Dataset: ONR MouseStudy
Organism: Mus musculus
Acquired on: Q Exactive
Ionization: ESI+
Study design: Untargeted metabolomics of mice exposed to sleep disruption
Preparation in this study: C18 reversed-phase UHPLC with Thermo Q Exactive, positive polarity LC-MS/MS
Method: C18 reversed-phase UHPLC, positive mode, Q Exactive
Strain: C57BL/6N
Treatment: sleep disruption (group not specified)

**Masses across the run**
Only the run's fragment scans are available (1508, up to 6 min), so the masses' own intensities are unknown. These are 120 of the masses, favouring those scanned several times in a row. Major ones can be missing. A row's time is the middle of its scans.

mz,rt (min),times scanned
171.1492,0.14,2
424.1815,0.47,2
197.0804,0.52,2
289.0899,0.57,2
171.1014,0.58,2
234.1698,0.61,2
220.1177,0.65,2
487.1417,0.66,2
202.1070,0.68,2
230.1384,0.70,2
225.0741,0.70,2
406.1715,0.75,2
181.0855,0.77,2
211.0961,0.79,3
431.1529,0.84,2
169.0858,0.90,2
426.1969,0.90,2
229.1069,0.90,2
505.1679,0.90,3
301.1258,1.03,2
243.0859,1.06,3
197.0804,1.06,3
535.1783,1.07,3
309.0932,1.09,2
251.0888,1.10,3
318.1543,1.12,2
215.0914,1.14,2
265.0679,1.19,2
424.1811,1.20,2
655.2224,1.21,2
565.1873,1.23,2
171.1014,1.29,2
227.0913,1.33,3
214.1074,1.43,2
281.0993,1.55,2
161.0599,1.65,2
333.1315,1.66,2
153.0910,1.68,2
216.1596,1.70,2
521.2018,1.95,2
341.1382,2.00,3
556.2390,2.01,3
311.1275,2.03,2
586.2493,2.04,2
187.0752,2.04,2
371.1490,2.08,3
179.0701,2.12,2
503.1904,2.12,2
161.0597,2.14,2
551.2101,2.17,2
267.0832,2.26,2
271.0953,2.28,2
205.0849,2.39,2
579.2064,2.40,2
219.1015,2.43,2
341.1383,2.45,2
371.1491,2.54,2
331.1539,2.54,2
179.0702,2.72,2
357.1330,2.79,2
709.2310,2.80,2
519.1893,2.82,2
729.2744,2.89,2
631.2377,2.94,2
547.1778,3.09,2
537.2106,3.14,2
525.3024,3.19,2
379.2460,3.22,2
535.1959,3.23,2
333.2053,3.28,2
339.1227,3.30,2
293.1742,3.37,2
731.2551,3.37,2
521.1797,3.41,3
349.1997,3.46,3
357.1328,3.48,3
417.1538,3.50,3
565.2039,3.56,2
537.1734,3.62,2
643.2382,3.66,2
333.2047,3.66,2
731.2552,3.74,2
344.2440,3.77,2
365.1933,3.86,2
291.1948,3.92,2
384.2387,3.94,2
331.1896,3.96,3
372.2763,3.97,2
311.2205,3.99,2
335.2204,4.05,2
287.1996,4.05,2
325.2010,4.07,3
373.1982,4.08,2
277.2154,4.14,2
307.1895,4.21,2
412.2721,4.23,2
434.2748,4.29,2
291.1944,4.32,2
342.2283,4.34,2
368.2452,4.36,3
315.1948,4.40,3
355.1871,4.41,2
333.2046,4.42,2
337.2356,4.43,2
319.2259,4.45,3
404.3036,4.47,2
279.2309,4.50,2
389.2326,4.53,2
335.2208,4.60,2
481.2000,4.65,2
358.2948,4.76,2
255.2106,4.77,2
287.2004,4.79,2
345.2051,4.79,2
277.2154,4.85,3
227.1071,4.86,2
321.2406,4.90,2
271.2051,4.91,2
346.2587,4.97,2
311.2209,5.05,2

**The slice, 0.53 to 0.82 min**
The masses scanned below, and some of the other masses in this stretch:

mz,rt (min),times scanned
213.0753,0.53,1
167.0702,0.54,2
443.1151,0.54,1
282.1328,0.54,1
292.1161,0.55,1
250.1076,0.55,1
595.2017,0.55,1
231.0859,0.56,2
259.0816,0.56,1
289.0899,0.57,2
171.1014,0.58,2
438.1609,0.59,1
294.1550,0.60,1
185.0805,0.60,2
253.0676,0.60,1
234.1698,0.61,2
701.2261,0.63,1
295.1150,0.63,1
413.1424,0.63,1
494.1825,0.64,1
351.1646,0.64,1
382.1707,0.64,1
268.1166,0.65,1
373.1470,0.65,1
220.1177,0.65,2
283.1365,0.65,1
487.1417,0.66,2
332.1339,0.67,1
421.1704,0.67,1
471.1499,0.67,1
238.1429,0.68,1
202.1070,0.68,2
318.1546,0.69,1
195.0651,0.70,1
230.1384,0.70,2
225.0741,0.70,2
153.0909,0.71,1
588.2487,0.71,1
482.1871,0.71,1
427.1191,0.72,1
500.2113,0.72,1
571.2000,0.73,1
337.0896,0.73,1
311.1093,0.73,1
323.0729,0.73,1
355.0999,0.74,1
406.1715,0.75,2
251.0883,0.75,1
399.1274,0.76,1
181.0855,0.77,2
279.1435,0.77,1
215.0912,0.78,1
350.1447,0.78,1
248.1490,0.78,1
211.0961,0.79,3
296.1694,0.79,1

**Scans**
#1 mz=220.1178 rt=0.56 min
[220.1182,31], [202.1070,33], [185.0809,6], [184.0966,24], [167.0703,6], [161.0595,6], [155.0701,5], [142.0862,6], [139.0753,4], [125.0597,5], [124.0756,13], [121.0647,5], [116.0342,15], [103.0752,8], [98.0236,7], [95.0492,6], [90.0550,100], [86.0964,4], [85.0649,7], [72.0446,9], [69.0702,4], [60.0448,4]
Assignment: C9H17NO5, seen as [M+H]+. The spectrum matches pantothenic acid, CC(C)(CO)C(O)C(=O)NCCC(=O)O (MSI level 2). Compound class: Organooxygen compounds.
Fragment ions: 220.1182 = C9H18NO5+ precursor; 202.1070 = C9H16NO4+ (loss of H2O); 184.0966 = C9H14NO3+ (loss of 2 H2O); 142.0862 = C7H12NO2+ (loss of C2H6O3); 124.0756 = C7H10NO+; 116.0342 = C4H6NO3+ (piece *C(=O)NCCC(=O)O); 103.0752 = C5H11O2+ (piece *C(O)C(C)(C)CO); 98.0236 = C4H4NO2+; 95.0492 = C6H7O+; 90.0550 = C3H8NO2+ (loss of C6H10O3); 86.0964 = C5H12N+ (loss of C4H6O5); 85.0649 = C5H9O+ (loss of C4H9NO4); 72.0446 = C3H6NO+ (loss of C6H12O4); 69.0702 = C5H9+ (loss of C4H9NO5)

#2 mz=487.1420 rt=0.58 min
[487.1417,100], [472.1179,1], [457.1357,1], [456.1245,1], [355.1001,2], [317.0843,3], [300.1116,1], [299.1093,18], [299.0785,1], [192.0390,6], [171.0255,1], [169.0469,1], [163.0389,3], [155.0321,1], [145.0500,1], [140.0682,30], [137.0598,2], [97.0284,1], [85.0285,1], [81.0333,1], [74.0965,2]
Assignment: Tentative composition C19H28NaO13+. This ion alone may not settle the call.
Fragment ions: 487.1417 = C19H28NaO13+ precursor; 355.1001 = C14H20NaO9+ (loss of C5H8O4); 317.0843 = C11H18NaO9+ (loss of C8H10O4); 299.1093 = C12H20NaO7+ (loss of C7H8O6); 192.0390 = C8H9NaO4+•; 163.0389 = C9H7O3+

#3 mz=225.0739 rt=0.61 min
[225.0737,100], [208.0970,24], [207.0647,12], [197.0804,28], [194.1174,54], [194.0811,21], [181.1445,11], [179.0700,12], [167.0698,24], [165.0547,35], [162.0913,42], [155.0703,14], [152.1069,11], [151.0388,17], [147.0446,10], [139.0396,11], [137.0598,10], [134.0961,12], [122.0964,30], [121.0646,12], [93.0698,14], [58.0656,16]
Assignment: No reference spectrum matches. No confident formula. Neutral losses: H2O to 207.0647, CO to 197.0804. By mass alone: 93.0698 C7H9+, 58.0656 C3H8N+.

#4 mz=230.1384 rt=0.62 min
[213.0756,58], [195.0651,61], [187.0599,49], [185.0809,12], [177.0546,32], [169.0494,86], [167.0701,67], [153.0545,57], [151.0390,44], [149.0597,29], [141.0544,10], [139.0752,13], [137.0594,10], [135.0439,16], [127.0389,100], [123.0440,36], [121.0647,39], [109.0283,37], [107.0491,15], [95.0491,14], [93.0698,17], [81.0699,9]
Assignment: Ion C11H20NO4+, likely [M+NH4]+ of C11H16O4; structure open.
Fragment ions: 185.0809 = C9H13O4+ (loss of C2H7N); 167.0701 = C9H11O3+; 153.0545 = C8H9O3+; 149.0597 = C9H9O2+; 141.0544 = C7H9O3+ (loss of C4H11NO); 139.0752 = C8H11O2+ (loss of C3H9NO2); 135.0439 = C8H7O2+; 127.0389 = C6H7O3+ (loss of C5H13NO); 123.0440 = C7H7O2+; 109.0283 = C6H5O2+; 107.0491 = C7H7O+; 95.0491 = C6H7O+ (loss of C5H13NO3); 93.0698 = C7H9+ (loss of C4H11NO4); 81.0699 = C6H9+ (loss of C5H11NO4)

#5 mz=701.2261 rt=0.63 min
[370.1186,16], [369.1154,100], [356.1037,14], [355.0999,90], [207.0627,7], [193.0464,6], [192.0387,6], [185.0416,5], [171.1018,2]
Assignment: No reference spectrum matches. Candidate ion formulas, none certain: C29H42NaO18+ 0.37.

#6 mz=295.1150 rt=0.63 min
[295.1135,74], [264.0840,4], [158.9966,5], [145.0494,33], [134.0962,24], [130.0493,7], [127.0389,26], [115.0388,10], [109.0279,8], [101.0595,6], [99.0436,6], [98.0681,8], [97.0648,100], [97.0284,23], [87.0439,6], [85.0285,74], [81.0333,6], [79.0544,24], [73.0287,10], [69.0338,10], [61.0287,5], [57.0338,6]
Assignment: Tentative composition C13H20NaO6+. This ion alone may not settle the call.
Fragment ions: 295.1135 = C13H20NaO6+ precursor; 145.0494 = C6H9O4+ (loss of C7H11NaO2); 127.0389 = C6H7O3+ (loss of C7H13NaO3); 115.0388 = C5H7O3+ (loss of C8H13NaO3); 109.0279 = C6H5O2+ (loss of C7H15NaO4); 101.0595 = C5H9O2+ (loss of C8H11NaO4); 99.0436 = C5H7O2+ (loss of C8H13NaO4); 97.0648 = C6H9O+ (loss of C7H11NaO5); 97.0284 = C5H5O2+ (loss of C8H15NaO4); 87.0439 = C4H7O2+; 85.0285 = C4H5O2+; 81.0333 = C5H5O+; 79.0544 = C6H7+; 73.0287 = C3H5O2+; 69.0338 = C4H5O+; 61.0287 = C2H5O2+; 57.0338 = C3H5O+

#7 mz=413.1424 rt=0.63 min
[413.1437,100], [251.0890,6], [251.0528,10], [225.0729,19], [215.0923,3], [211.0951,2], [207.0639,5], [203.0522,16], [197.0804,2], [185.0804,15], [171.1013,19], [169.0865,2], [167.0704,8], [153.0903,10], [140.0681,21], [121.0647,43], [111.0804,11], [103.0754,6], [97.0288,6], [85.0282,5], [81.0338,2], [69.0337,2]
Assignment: Tentative composition C18H22N4NaO6+. This scan alone may not settle the call.
Fragment ions: 413.1437 = C18H22N4NaO6+ precursor; 225.0729 = C9H14NaO5+ (loss of C9H8N4O); 203.0522 = C6H12NaO6+; 171.1013 = C9H15O3+; 169.0865 = C9H13O3+; 167.0704 = C9H11O3+; 153.0903 = C9H13O2+; 140.0681 = C5H11NNaO2+; 111.0804 = C7H11O+; 103.0754 = C5H11O2+; 97.0288 = C5H5O2+; 85.0282 = C4H5O2+; 81.0338 = C5H5O+; 69.0337 = C4H5O+

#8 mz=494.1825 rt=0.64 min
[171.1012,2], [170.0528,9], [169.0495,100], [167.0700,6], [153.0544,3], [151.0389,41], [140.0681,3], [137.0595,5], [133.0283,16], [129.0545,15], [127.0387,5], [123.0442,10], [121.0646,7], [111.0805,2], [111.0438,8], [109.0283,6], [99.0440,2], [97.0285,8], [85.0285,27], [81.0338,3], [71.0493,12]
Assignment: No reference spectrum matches. Candidate ion formulas, none certain: C27H28NO8+ 0.09. By mass alone: 123.0442 C7H7O2+, 85.0285 C4H5O2+, 71.0493 C4H7O+.

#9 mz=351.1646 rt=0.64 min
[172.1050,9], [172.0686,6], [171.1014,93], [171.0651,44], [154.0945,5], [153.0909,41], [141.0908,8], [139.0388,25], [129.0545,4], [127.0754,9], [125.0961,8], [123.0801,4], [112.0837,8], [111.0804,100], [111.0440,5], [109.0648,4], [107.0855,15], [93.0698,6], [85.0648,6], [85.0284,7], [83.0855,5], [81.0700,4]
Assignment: Ion C15H27O9+, likely [M+H]+ of C15H26O9; structure open.
Fragment ions: 171.1014 = C9H15O3+ (loss of C6H12O6); 171.0651 = C8H11O4+ (loss of C7H16O5); 153.0909 = C9H13O2+ (loss of C6H14O7); 141.0908 = C8H13O2+; 139.0388 = C7H7O3+; 127.0754 = C7H11O2+; 125.0961 = C8H13O+; 111.0804 = C7H11O+; 111.0440 = C6H7O2+; 109.0648 = C7H9O+; 107.0855 = C8H11+; 93.0698 = C7H9+; 85.0648 = C5H9O+; 85.0284 = C4H5O2+; 83.0855 = C6H11+

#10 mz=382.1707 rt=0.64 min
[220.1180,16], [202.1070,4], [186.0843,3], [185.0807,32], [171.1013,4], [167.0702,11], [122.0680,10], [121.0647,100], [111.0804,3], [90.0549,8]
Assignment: Tentatively CC(C)(COC1OC(CO)C(O)C(O)C1O)C(O)C(=O)NCCC(=O)O or a related isomer (C15H27NO10, [M+H]+). This scan alone may not settle the call.
Fragment ions: 220.1180 = C9H18NO5+ (loss of C6H10O5); 185.0807 = C9H13O4+ (loss of C6H15NO6); 171.1013 = C9H15O3+; 167.0702 = C9H11O3+; 90.0549 = C3H8NO2+
Ranked candidates for C15H27NO10 [M+H]+: 0.17 CC(C)(COC1OC(CO)C(O)C(O)C1O)C(O)C(=O)NCCC(=O)O; 0.83 something else

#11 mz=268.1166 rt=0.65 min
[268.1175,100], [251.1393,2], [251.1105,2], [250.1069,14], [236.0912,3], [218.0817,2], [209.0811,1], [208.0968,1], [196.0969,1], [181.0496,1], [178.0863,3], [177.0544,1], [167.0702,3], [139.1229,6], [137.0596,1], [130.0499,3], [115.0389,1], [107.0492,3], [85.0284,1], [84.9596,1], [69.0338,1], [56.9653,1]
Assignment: Tentative composition C13H18NO5+.
Fragment ions: 268.1175 = C13H18NO5+ precursor; 250.1069 = C13H16NO4+ (loss of H2O); 236.0912 = C12H14NO4+ (loss of CH4O); 218.0817 = C12H12NO3+; 209.0811 = C11H13O4+ (loss of C2H5NO); 208.0968 = C11H14NO3+ (loss of C2H4O2); 196.0969 = C10H14NO3+ (loss of C3H4O2); 181.0496 = C9H9O4+ (loss of C4H9NO); 178.0863 = C10H12NO2+ (loss of C3H6O3); 177.0544 = C10H9O3+ (loss of C3H9NO2); 167.0702 = C9H11O3+ (loss of C4H7NO2); 130.0499 = C5H8NO3+ (loss of C8H10O2); 115.0389 = C5H7O3+ (loss of C8H11NO2); 107.0492 = C7H7O+ (loss of C6H11NO4); 85.0284 = C4H5O2+ (loss of C9H13NO3); 69.0338 = C4H5O+ (loss of C9H13NO4)

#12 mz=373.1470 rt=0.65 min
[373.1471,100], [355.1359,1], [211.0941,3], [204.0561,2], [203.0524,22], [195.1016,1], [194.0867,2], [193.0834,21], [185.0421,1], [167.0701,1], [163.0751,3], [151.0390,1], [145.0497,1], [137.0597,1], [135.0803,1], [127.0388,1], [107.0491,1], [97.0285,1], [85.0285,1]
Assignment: Appears at about the same time as scan 9, and together they fit one molecule, C15H26O9, as [M+H]+ there and [M+Na]+ here. The ion is then C15H26NaO9+.
Fragment ions: 373.1471 = C15H26NaO9+ precursor; 211.0941 = C9H16NaO4+ (loss of C6H10O5); 203.0524 = C6H12NaO6+ (loss of C9H14O3); 195.1016 = C11H15O3+; 193.0834 = C9H14NaO3+ (loss of C6H12O6); 167.0701 = C9H11O3+; 163.0751 = C10H11O2+; 107.0491 = C7H7O+; 85.0285 = C4H5O2+

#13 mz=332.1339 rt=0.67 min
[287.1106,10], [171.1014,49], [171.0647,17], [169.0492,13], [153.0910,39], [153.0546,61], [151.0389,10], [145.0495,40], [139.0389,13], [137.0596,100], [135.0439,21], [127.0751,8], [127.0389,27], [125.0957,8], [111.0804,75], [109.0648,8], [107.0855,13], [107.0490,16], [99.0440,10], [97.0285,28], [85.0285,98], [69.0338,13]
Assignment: Ion C14H22NO8+, likely [M+NH4]+ of C14H18O8; structure open.
Fragment ions: 287.1106 = C13H19O7+ (loss of CH3NO); 171.1014 = C9H15O3+ (loss of C5H7NO5); 171.0647 = C8H11O4+ (loss of C6H11NO4); 169.0492 = C8H9O4+ (loss of C6H13NO4); 153.0910 = C9H13O2+ (loss of C5H9NO6); 153.0546 = C8H9O3+ (loss of C6H13NO5); 151.0389 = C8H7O3+ (loss of C6H15NO5); 145.0495 = C6H9O4+ (loss of C8H13NO4); 139.0389 = C7H7O3+ (loss of C7H15NO5); 135.0439 = C8H7O2+ (loss of C6H15NO6); 127.0751 = C7H11O2+; 127.0389 = C6H7O3+; 125.0957 = C8H13O+; 111.0804 = C7H11O+; 109.0648 = C7H9O+; 107.0855 = C8H11+; 107.0490 = C7H7O+; 99.0440 = C5H7O2+; 97.0285 = C5H5O2+; 85.0285 = C4H5O2+; 69.0338 = C4H5O+
Ranked candidates for C14H18O8 [M+NH4]+: 0.44 OCC1OC2OCC(c3ccc(O)c(O)c3)OC2C(O)C1O; 0.56 something else

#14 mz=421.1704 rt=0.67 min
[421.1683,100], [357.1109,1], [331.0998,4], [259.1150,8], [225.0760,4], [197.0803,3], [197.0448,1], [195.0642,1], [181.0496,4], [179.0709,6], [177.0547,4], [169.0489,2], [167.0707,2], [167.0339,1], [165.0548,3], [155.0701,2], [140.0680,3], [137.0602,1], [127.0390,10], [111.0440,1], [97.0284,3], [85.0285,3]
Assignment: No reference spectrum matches. No confident formula. By mass alone: 85.0285 C4H5O2+.

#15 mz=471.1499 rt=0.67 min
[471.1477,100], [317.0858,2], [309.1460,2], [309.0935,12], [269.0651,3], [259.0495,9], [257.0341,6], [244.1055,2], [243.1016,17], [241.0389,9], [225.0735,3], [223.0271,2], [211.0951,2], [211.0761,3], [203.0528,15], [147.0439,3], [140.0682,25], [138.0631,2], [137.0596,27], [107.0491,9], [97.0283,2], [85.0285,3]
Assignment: Ion C19H28NaO12+, likely [M+Na]+ of C19H28O12; structure open. Class: Organooxygen compounds. This scan alone may not settle the call.
Fragment ions: 471.1477 = C19H28NaO12+ precursor; 309.0935 = C13H18NaO7+ (loss of C6H10O5); 269.0651 = C12H13O7+; 243.1016 = C15H15O3+; 225.0735 = C9H14NaO5+; 211.0951 = C9H16NaO4+; 211.0761 = C14H11O2+; 203.0528 = C6H12NaO6+; 147.0439 = C9H7O2+; 107.0491 = C7H7O+; 97.0283 = C5H5O2+; 85.0285 = C4H5O2+

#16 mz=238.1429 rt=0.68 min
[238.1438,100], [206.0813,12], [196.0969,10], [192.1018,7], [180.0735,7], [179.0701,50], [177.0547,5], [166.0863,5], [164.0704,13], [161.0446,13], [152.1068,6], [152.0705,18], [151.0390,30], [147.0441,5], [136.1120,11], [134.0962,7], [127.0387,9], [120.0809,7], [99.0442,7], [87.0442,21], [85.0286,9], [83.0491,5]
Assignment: Tentative composition C13H20NO3+.
Fragment ions: 238.1438 = C13H20NO3+ precursor; 196.0969 = C10H14NO3+ (loss of C3H6); 192.1018 = C11H14NO2+ (loss of C2H6O); 179.0701 = C10H11O3+ (loss of C3H9N); 166.0863 = C9H12NO2+ (loss of C4H8O); 164.0704 = C9H10NO2+ (loss of C4H10O); 152.1068 = C9H14NO+ (loss of C4H6O2); 152.0705 = C8H10NO2+ (loss of C5H10O); 151.0390 = C8H7O3+ (loss of C5H13N); 136.1120 = C9H14N+ (loss of C4H6O3); 134.0962 = C9H12N+ (loss of C4H8O3); 127.0387 = C6H7O3+ (loss of C7H13N); 120.0809 = C8H10N+ (loss of C5H10O3); 99.0442 = C5H7O2+ (loss of C8H13NO); 87.0442 = C4H7O2+ (loss of C9H13NO); 85.0286 = C4H5O2+ (loss of C9H15NO); 83.0491 = C5H7O+ (loss of C8H13NO2)

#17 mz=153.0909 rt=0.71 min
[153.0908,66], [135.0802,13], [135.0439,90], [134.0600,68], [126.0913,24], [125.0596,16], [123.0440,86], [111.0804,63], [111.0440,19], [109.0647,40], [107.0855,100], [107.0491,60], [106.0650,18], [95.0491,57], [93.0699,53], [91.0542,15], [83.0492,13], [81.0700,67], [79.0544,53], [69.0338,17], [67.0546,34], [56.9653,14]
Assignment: Ion C9H13O2+, likely [M+H]+ of C9H12O2; structure open.
Fragment ions: 153.0908 = C9H13O2+ precursor; 135.0802 = C9H11O+ (loss of H2O); 125.0596 = C7H9O2+ (loss of C2H4); 123.0440 = C7H7O2+ (loss of C2H6); 111.0804 = C7H11O+ (loss of C2H2O); 111.0440 = C6H7O2+ (loss of C3H6); 109.0647 = C7H9O+ (loss of C2H4O); 107.0855 = C8H11+ (loss of CH2O2); 107.0491 = C7H7O+ (loss of C2H6O); 95.0491 = C6H7O+ (loss of C3H6O); 93.0699 = C7H9+ (loss of C2H4O2); 91.0542 = C7H7+ (loss of C2H6O2); 83.0492 = C5H7O+ (loss of C4H6O); 81.0700 = C6H9+ (loss of C3H4O2); 79.0544 = C6H7+ (loss of C3H6O2); 69.0338 = C4H5O+ (loss of C5H8O); 67.0546 = C5H7+ (loss of C4H6O2)

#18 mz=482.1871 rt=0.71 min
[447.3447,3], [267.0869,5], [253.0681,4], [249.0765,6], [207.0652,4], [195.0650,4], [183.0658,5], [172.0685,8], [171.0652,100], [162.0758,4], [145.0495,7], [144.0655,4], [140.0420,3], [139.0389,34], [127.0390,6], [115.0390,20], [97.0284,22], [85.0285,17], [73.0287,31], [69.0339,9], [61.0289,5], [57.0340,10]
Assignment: Ion C19H32NO13+, likely [M+NH4]+ of C19H28O13; structure open. Class: Organooxygen compounds.
Fragment ions: 249.0765 = C13H13O5+; 195.0650 = C10H11O4+; 183.0658 = C9H11O4+; 171.0652 = C8H11O4+; 162.0758 = C6H12NO4+; 145.0495 = C6H9O4+; 139.0389 = C7H7O3+; 127.0390 = C6H7O3+; 115.0390 = C5H7O3+; 97.0284 = C5H5O2+; 85.0285 = C4H5O2+; 73.0287 = C3H5O2+; 69.0339 = C4H5O+; 61.0289 = C2H5O2+; 57.0340 = C3H5O+
Ranked candidates for C19H28O13 [M+NH4]+: 0.15 COc1cc(OC2OC(COC3OCC(O)C(O)C3O)C(O)C(O)C2O)cc(OC)c1O (in silico); 0.08 COc1cc(O)cc(OC)c1OC1OC(COC2OCC(O)C(O)C2O)C(O)C(O)C1O; 0.77 something else

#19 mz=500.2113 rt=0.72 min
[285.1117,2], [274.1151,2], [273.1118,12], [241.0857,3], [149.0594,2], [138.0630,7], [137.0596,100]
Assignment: Ion C23H34NO11+, likely [M+NH4]+ of C23H30O11; structure open.
Fragment ions: 273.1118 = C16H17O4+
Ranked candidates for C23H30O11 [M+NH4]+: 0.12 Hovetrichoside A, COc1cc(C(CO)C(OC2OC(CO)C(O)C(O)C2O)c2ccc(O)c(OC)c2)ccc1O; 0.11 COc1cc(C(CO)C(O)c2ccc(OC3OC(CO)C(O)C(O)C3O)c(OC)c2)ccc1O; 0.77 something else

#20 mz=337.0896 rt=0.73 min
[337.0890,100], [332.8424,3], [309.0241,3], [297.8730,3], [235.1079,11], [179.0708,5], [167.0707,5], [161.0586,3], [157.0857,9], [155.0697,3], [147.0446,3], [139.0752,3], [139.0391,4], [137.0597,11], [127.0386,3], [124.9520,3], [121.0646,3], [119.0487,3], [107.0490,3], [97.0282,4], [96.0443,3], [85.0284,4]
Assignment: Comes out with scan 13, and together they fit one molecule, C14H18O8, as [M+NH4]+ there and [M+Na]+ here. Going by this scan only: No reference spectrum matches. No confident formula. Neutral losses: C6H8O6 to 161.0586. By mass alone: 85.0284 C4H5O2+.

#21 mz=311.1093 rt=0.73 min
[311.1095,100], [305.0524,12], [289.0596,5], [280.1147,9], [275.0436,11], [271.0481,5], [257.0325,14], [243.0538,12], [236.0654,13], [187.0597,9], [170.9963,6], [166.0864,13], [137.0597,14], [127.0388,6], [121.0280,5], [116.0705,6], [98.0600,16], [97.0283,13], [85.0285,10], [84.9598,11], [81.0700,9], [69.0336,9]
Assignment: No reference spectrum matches. No confident formula. By mass alone: 116.0705 C5H10NO2+, 85.0285 C4H5O2+, 81.0700 C6H9+.

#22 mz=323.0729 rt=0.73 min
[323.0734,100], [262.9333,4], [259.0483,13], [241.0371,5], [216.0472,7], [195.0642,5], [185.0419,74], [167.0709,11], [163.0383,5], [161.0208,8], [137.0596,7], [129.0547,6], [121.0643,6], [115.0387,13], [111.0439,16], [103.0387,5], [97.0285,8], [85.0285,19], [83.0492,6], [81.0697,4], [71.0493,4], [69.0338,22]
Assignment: Ion C13H16NaO8+, likely [M+Na]+ of C13H16O8; structure open.
Fragment ions: 323.0734 = C13H16NaO8+ precursor; 195.0642 = C10H11O4+ (loss of C3H5NaO4); 185.0419 = C6H10NaO5+ (loss of C7H6O3); 167.0709 = C9H11O3+ (loss of C4H5NaO5); 163.0383 = C9H7O3+ (loss of C4H9NaO5); 161.0208 = C7H6NaO3+ (loss of C6H10O5); 129.0547 = C6H9O3+ (loss of C7H7NaO5); 115.0387 = C5H7O3+; 111.0439 = C6H7O2+; 103.0387 = C4H7O3+; 97.0285 = C5H5O2+; 85.0285 = C4H5O2+; 83.0492 = C5H7O+; 81.0697 = C6H9+; 71.0493 = C4H7O+; 69.0338 = C4H5O+
Ranked candidates for C13H16O8 [M+Na]+: 0.07 Benzoic acid + 1O, O-Hex, O=C(O)c1ccc(OC2OC(CO)C(O)C(O)C2O)cc1; 0.04 O=C(O)c1cccc(OC2OC(CO)C(O)C(O)C2O)c1; 0.89 something else

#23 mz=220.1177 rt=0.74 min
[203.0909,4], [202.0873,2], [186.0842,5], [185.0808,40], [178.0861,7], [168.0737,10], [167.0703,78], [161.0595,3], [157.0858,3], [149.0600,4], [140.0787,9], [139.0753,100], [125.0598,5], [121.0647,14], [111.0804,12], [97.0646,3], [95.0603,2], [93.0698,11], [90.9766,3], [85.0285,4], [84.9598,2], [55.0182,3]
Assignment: Ion C9H18NO5+, likely [M+NH4]+ of C9H14O5; structure open.
Fragment ions: 185.0808 = C9H13O4+ (loss of H2O + NH3); 167.0703 = C9H11O3+ (loss of 2 H2O + NH3); 149.0600 = C9H9O2+; 139.0753 = C8H11O2+; 125.0598 = C7H9O2+; 111.0804 = C7H11O+ (loss of C2H7NO4); 93.0698 = C7H9+
Ranked candidates for C9H14O5 [M+NH4]+: 0.06 4-oxononanedioic acid, O=C(O)CCCCC(=O)CCC(=O)O; 0.05 5-oxononanedioic acid, O=C(O)CCCC(=O)CCCC(=O)O; 0.89 something else

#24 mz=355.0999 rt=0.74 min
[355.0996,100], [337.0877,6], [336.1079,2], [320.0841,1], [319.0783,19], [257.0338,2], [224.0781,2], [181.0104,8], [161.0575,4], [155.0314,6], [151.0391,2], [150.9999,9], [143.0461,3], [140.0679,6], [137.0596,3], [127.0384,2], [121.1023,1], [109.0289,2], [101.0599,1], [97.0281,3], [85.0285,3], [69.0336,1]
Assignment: Tentative composition C14H20NaO9+.
Fragment ions: 355.0996 = C14H20NaO9+ precursor; 337.0877 = C14H18NaO8+ (loss of H2O); 181.0104 = C6H6NaO5+ (loss of C8H14O4); 161.0575 = C8H10NaO2+ (loss of C6H10O7); 155.0314 = C5H8NaO4+; 151.0391 = C8H7O3+; 150.9999 = C5H4NaO4+; 143.0461 = C8H8NaO+; 127.0384 = C6H7O3+; 109.0289 = C6H5O2+; 101.0599 = C5H9O2+; 97.0281 = C5H5O2+; 85.0285 = C4H5O2+; 69.0336 = C4H5O+

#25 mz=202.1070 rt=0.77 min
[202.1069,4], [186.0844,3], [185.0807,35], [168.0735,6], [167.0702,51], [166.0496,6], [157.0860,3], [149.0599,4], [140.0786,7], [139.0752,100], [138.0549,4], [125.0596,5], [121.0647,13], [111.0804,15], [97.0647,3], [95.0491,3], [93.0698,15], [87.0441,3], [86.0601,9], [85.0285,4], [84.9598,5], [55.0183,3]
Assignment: This mass peaks at the same time as that of scan 1, and the two masses fit one molecule, C9H17NO5, as [M+H]+ there and [M+H-H2O]+ here. So this ion is probably C9H16NO4+.
Fragment ions: 202.1069 = C9H16NO4+ precursor; 185.0807 = C9H13O4+ (loss of NH3); 167.0702 = C9H11O3+ (loss of H2O + NH3); 149.0599 = C9H9O2+ (loss of 2 H2O + NH3); 139.0752 = C8H11O2+ (loss of CH5NO2); 125.0596 = C7H9O2+ (loss of C2H7NO2); 111.0804 = C7H11O+ (loss of C2H5NO3); 93.0698 = C7H9+ (loss of C2H7NO4); 85.0285 = C4H5O2+ (loss of C5H11NO2)

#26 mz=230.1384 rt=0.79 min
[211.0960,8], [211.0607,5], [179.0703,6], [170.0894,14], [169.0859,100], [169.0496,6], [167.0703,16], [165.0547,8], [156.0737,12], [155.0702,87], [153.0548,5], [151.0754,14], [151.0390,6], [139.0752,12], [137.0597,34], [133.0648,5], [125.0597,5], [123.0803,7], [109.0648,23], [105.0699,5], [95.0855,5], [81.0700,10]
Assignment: Ion C11H20NO4+, likely [M+NH4]+ of C11H16O4; structure open.
Fragment ions: 169.0859 = C9H13O3+ (loss of C2H7NO); 167.0703 = C9H11O3+; 155.0702 = C8H11O3+ (loss of C3H9NO); 153.0548 = C8H9O3+; 151.0754 = C9H11O2+; 139.0752 = C8H11O2+ (loss of C3H9NO2); 133.0648 = C9H9O+; 125.0597 = C7H9O2+ (loss of C4H11NO2); 123.0803 = C8H11O+ (loss of C3H9NO3); 109.0648 = C7H9O+ (loss of C4H11NO3); 105.0699 = C8H9+; 95.0855 = C7H11+ (loss of C4H9NO4); 81.0700 = C6H9+ (loss of C5H11NO4)

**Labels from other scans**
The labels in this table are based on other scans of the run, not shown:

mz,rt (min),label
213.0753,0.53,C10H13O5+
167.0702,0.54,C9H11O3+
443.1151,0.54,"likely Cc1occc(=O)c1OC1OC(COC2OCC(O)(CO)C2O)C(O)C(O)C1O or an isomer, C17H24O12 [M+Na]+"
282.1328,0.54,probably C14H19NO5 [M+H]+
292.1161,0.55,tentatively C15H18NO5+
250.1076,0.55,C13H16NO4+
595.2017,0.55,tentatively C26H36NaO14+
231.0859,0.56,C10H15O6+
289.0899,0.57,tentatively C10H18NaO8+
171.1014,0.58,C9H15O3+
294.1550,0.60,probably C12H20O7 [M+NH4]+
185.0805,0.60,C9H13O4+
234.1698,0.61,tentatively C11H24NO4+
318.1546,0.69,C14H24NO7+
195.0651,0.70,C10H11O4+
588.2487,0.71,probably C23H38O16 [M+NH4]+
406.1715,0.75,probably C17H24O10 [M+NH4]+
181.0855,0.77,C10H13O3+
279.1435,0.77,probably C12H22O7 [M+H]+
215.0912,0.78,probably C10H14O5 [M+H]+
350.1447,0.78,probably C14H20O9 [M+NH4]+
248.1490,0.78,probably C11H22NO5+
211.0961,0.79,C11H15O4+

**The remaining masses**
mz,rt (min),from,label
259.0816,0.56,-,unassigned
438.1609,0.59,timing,probably [M+NH4]+ of the molecule that gives 443.1151 (C17H24O12)
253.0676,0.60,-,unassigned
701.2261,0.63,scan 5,unassigned
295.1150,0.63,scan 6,tentatively C13H20NaO6+
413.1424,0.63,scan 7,tentatively C18H22N4NaO6+
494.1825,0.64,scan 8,unassigned
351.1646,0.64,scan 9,probably C15H26O9 [M+H]+
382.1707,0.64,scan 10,"tentatively CC(C)(COC1OC(CO)C(O)C(O)C1O)C(O)C(=O)NCCC(=O)O or an isomer, C15H27NO10 [M+H]+"
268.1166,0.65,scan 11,tentatively C13H18NO5+
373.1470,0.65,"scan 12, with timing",probably [M+Na]+ of the molecule that gives 351.1646 (C15H26O9)
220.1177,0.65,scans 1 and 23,"putatively pantothenic acid, C9H17NO5 [M+H]+"
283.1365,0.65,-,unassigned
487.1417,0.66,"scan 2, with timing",probably [M+Na]+ of the molecule that gives 482.1871 (C19H28O13)
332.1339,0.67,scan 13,probably C14H18O8 [M+NH4]+
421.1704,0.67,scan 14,unassigned
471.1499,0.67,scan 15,probably C19H28O12 [M+Na]+
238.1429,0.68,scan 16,tentatively C13H20NO3+
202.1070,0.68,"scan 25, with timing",probably [M+H-H2O]+ of the molecule that gives 220.1177 (putatively pantothenic acid)
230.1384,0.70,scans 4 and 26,probably C11H16O4 [M+NH4]+
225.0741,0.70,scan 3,unassigned
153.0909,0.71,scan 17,probably C9H12O2 [M+H]+
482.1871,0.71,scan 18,probably C19H28O13 [M+NH4]+
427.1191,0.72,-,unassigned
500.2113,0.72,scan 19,probably C23H30O11 [M+NH4]+
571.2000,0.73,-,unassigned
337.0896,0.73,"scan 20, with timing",probably [M+Na]+ of the molecule that gives 332.1339 (C14H18O8)
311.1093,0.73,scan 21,unassigned
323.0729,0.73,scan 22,probably C13H16O8 [M+Na]+
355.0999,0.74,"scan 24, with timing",probably [M+Na]+ of the molecule that gives 350.1447 (C14H20O9)
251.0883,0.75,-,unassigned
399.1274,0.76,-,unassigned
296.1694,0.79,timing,probably [M+NH4]+ of the molecule that gives 279.1435 (C12H22O7)

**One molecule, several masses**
- At 0.54 min, 2 masses probably come from one molecule, likely Cc1occc(=O)c1OC1OC(COC2OCC(O)(CO)C2O)C(O)C(O)C1O or an isomer (C17H24O12): 443.1151 [M+Na]+ and 438.1609 [M+NH4]+.
- At 0.64 min, 2 masses probably come from one molecule, C15H26O9: 351.1646 [M+H]+ and 373.1470 [M+Na]+.
- At 0.65 min, 2 masses probably come from one molecule, putatively pantothenic acid (C9H17NO5): 220.1177 [M+H]+ and 202.1070 [M+H-H2O]+.
- At 0.67 min, 2 masses probably come from one molecule, C14H18O8: 332.1339 [M+NH4]+ and 337.0896 [M+Na]+.
- At 0.71 min, 2 masses probably come from one molecule, C19H28O13: 482.1871 [M+NH4]+ and 487.1417 [M+Na]+.
- At 0.77 min, 2 masses probably come from one molecule, C12H22O7: 279.1435 [M+H]+ and 296.1694 [M+NH4]+.
- At 0.78 min, 2 masses probably come from one molecule, C14H20O9: 350.1447 [M+NH4]+ and 355.0999 [M+Na]+.